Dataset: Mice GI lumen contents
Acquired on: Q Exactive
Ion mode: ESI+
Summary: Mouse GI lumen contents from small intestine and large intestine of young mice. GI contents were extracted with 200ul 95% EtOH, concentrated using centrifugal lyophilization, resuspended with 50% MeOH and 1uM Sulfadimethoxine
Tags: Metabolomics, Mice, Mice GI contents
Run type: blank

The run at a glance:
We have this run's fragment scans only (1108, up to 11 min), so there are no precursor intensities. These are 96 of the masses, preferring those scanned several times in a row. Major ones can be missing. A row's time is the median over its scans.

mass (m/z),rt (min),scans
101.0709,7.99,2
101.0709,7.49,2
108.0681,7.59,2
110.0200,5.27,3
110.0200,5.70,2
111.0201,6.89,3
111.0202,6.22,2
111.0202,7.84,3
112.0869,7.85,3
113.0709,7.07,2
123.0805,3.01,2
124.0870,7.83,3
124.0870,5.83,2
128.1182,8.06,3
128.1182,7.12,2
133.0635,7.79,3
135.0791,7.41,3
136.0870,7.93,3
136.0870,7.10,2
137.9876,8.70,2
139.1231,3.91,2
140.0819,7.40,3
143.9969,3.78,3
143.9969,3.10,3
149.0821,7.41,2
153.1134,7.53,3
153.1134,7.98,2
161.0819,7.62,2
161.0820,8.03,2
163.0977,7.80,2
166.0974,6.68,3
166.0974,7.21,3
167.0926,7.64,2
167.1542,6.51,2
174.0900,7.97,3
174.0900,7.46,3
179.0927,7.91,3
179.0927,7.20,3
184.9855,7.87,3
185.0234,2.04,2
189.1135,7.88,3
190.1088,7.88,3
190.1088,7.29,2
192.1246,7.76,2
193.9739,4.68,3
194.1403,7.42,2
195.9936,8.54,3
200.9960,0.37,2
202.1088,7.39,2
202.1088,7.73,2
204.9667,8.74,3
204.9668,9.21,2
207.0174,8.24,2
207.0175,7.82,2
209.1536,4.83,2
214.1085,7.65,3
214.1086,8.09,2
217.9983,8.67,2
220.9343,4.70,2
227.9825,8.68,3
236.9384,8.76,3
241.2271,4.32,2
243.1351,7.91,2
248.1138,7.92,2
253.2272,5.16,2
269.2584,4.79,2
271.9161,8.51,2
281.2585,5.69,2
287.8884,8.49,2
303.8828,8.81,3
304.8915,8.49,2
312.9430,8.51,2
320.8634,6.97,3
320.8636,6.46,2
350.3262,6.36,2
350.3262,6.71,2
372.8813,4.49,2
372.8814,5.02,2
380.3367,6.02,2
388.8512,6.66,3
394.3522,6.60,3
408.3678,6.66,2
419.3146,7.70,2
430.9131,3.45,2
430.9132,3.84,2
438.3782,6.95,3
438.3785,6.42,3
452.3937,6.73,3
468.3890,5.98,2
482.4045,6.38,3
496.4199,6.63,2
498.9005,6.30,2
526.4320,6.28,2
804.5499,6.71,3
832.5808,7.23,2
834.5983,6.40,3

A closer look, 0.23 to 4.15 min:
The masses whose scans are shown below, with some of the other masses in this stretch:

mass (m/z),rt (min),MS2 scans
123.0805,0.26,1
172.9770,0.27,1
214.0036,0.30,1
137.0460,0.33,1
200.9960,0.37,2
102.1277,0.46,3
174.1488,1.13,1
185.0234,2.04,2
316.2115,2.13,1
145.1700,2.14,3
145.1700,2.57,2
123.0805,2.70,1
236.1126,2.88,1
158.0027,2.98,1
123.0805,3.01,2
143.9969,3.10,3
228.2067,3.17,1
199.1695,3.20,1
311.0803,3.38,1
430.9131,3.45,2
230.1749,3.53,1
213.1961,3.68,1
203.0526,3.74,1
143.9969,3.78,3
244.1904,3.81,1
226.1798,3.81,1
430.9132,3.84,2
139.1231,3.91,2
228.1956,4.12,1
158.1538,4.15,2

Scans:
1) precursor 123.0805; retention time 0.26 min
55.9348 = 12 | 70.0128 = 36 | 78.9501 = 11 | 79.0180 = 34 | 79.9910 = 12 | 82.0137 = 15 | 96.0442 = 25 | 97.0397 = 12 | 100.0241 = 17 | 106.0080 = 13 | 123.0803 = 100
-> C8H11O+; most likely C8H10O as [M+H]+. No structure assigned.

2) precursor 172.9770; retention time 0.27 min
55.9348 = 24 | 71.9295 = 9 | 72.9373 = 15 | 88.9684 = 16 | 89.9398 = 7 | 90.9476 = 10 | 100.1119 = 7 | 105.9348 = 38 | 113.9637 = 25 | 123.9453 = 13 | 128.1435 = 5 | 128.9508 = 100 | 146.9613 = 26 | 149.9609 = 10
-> Likely inorganic or metal-containing ion.

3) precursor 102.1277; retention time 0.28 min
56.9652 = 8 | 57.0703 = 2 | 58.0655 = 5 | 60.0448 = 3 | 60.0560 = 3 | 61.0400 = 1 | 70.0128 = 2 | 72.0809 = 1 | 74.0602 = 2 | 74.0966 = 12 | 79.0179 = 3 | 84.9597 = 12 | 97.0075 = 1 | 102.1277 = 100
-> C6H16N+; most likely C6H15N as [M+H]+. No structure assigned.

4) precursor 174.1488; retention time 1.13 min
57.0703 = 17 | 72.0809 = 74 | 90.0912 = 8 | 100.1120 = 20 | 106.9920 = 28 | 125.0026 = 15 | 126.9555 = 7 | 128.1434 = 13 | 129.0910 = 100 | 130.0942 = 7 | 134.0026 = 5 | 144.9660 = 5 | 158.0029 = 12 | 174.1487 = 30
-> C9H20NO2+; most likely C9H19NO2 as [M+H]+. No structure assigned.
Candidates for C9H19NO2 [M+H]+, with the chance of each: 2-(dimethylamino)ethyl 3-methylbutanoate, CC(C)CC(=O)OCCN(C)C (9%); 2-(dimethylamino)ethyl 2-methylbutanoate, CCC(C)C(=O)OCCN(C)C (5%); 2-(ethylamino)ethyl 3-methylbutanoate, CCNCCOC(=O)CC(C)C (4%); 1-(dimethylamino)ethyl pentanoate, CCCCC(=O)OC(C)N(C)C (4%); something else (78%)
Assigned peaks: 174.1487 = C9H20NO2+ (precursor); 129.0910 = C7H13O2+; 128.1434 = C8H18N+; 100.1120 = C6H14N+; 90.0912 = C4H12NO+; 72.0809 = C4H10N+; 57.0703 = C4H9+

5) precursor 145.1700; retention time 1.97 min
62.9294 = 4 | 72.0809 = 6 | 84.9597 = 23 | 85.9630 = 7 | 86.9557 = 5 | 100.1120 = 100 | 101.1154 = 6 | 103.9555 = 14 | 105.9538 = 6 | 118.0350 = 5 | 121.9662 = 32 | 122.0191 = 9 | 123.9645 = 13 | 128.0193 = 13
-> C8H21N2+; most likely C8H20N2 as [M+H]+. No structure assigned. Class: Organonitrogen compounds.
Candidates for C8H20N2 [M+H]+, with the chance of each: N,N'-diethylbutane-1,4-diamine, CCNCCCCNCC (27%); something else (73%)
Assigned peaks: 100.1120 = C6H14N+; 72.0809 = C4H10N+

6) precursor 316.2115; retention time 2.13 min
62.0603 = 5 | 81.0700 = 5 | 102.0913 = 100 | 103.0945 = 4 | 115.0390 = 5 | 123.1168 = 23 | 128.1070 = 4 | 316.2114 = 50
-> C16H30NO5+; most likely C16H29NO5 as [M+H]+. No structure assigned. Class: Fatty Acyls.
Candidates for C16H29NO5 [M+H]+, with the chance of each: COC(=O)CCC(=O)OCCN1C(C)(C)CC(O)CC1(C)C (11%); CC1(C)CC(OC(=O)CCCC(=O)O)CC(C)(C)N1CCO (in silico) (3%); COC(=O)CCC(=O)OC1CC(C)(C)N(CCO)C(C)(C)C1 (in silico) (3%); something else (83%)
Assigned peaks: 316.2114 = C16H30NO5+ (precursor); 123.1168 = C9H15+; 115.0390 = C5H7O3+; 102.0913 = C5H12NO+; 81.0700 = C6H9+; 62.0603 = C2H8NO+

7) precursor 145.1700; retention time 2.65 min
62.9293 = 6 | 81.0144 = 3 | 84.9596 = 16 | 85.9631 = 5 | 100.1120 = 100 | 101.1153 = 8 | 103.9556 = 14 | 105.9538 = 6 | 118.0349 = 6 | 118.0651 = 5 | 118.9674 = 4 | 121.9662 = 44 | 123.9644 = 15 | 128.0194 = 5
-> C8H21N2+; most likely C8H20N2 as [M+H]+. No structure assigned. Class: Organonitrogen compounds.
Candidates for C8H20N2 [M+H]+, with the chance of each: N,N'-diethylbutane-1,4-diamine, CCNCCCCNCC (27%); something else (73%)
Assigned peaks: 100.1120 = C6H14N+

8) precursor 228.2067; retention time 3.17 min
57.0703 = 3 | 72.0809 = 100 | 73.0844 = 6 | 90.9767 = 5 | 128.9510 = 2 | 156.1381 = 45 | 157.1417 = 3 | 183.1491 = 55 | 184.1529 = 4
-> The ion is C12H26N3O+.
Assigned peaks: 183.1491 = C10H19N2O+; 156.1381 = C9H18NO+; 72.0809 = C4H10N+

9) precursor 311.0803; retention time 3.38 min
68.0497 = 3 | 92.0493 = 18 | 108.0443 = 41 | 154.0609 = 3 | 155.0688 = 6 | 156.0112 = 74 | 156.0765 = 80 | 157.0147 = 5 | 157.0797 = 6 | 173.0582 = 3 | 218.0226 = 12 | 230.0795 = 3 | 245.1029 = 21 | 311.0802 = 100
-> [M+H]+, C12H14N4O4S, COc1cc(NS(=O)(=O)c2ccc(N)cc2)nc(OC)n1, Sulfadimethoxine [level 2] The isomer Sulfadoxine (COc1ncnc(NS(=O)(=O)c2ccc(N)cc2)c1OC) fits about as well. (Benzene and substituted derivatives).
Assigned peaks: 311.0802 = C12H15N4O4S+ (precursor); 245.1029 = C12H13N4O2+; 218.0226 = C6H8N3O4S+; 156.0765 = C6H10N3O2+; 156.0112 = C6H6NO2S+; 154.0609 = C6H8N3O2+; 108.0443 = C6H6NO+; 92.0493 = C6H6N+

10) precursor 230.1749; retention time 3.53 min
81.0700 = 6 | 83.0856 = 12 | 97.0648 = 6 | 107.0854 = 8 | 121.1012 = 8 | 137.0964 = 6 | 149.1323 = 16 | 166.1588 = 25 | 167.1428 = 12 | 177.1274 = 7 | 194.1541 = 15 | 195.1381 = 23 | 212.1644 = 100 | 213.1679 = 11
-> C12H24NO3+; most likely C12H23NO3 as [M+H]+. No structure assigned. Class: Fatty Acyls.
Candidates for C12H23NO3 [M+H]+, with the chance of each: 12-amino-12-oxododecanoic acid, NC(=O)CCCCCCCCCCC(=O)O (in silico) (21%); something else (79%)
Assigned peaks: 212.1644 = C12H22NO2+; 195.1381 = C12H19O2+; 194.1541 = C12H20NO+; 177.1274 = C12H17O+; 167.1428 = C11H19O+; 166.1588 = C11H20N+; 149.1323 = C11H17+; 137.0964 = C9H13O+; 121.1012 = C9H13+; 107.0854 = C8H11+; 97.0648 = C6H9O+; 83.0856 = C6H11+; 81.0700 = C6H9+

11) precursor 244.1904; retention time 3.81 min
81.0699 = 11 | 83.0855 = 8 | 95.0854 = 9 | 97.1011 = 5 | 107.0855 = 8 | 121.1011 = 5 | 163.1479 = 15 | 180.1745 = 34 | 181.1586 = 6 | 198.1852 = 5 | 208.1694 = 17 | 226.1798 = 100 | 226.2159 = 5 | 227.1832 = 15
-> C13H26NO3+; most likely C13H25NO3 as [M+H]+. No structure assigned. Class: Fatty Acyls.
Candidates for C13H25NO3 [M+H]+, with the chance of each: 13-amino-13-oxotridecanoic acid, NC(=O)CCCCCCCCCCCC(=O)O (in silico) (21%); something else (79%)
Assigned peaks: 226.1798 = C13H24NO2+; 208.1694 = C13H22NO+; 198.1852 = C12H24NO+; 181.1586 = C12H21O+; 180.1745 = C12H22N+; 163.1479 = C12H19+; 121.1011 = C9H13+; 107.0855 = C8H11+; 97.1011 = C7H13+; 95.0854 = C7H11+; 83.0855 = C6H11+; 81.0699 = C6H9+

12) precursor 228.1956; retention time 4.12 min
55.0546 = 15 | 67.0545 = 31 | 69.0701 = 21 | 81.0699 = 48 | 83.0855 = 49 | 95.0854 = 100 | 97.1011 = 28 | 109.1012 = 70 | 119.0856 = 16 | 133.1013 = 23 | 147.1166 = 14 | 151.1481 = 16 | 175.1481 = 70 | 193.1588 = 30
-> The ion is C13H26NO2+. Class: Fatty Acyls.
Assigned peaks: 193.1588 = C13H21O+; 175.1481 = C13H19+; 151.1481 = C11H19+; 147.1166 = C11H15+; 133.1013 = C10H13+; 119.0856 = C9H11+; 109.1012 = C8H13+; 97.1011 = C7H13+; 95.0854 = C7H11+; 83.0855 = C6H11+; 81.0699 = C6H9+; 69.0701 = C5H9+; 67.0545 = C5H7+; 55.0546 = C4H7+

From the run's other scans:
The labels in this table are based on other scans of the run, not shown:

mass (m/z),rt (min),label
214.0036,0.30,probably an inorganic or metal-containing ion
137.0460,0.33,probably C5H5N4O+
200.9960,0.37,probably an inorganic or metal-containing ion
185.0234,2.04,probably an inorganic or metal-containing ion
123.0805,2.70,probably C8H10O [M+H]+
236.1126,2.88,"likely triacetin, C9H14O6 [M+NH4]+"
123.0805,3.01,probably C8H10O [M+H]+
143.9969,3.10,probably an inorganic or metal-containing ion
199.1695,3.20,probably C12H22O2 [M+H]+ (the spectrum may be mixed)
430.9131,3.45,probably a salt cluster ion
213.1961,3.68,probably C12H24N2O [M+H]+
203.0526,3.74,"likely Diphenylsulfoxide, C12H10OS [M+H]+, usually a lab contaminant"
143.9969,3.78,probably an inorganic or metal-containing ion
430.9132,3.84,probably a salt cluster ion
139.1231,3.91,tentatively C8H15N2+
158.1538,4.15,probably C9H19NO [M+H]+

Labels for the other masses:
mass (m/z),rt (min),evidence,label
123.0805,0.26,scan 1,probably C8H10O [M+H]+
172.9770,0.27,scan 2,probably an inorganic or metal-containing ion
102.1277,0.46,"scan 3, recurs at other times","probably C6H15N [M+H]+ (perhaps background, or a peak's tail)"
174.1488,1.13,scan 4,probably C9H19NO2 [M+H]+
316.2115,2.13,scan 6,probably C16H29NO5 [M+H]+
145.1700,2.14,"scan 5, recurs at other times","probably C8H20N2 [M+H]+ (perhaps background, or a peak's tail)"
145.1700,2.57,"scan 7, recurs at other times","probably C8H20N2 [M+H]+ (perhaps background, or a peak's tail)"
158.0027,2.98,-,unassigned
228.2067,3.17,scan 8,C12H26N3O+
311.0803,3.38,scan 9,"putatively Sulfadimethoxine or an isomer, C12H14N4O4S [M+H]+, often an added standard"
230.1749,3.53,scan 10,probably C12H23NO3 [M+H]+
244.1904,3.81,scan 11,probably C13H25NO3 [M+H]+
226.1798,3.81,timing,probably [M+H-H2O]+ of the molecule that gives 244.1904 (C13H25NO3)
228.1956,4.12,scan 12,C13H26NO2+

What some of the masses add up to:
- At 3.81 min, 2 masses probably come from one molecule, C13H25NO3: 244.1904 [M+H]+ and 226.1798 [M+H-H2O]+.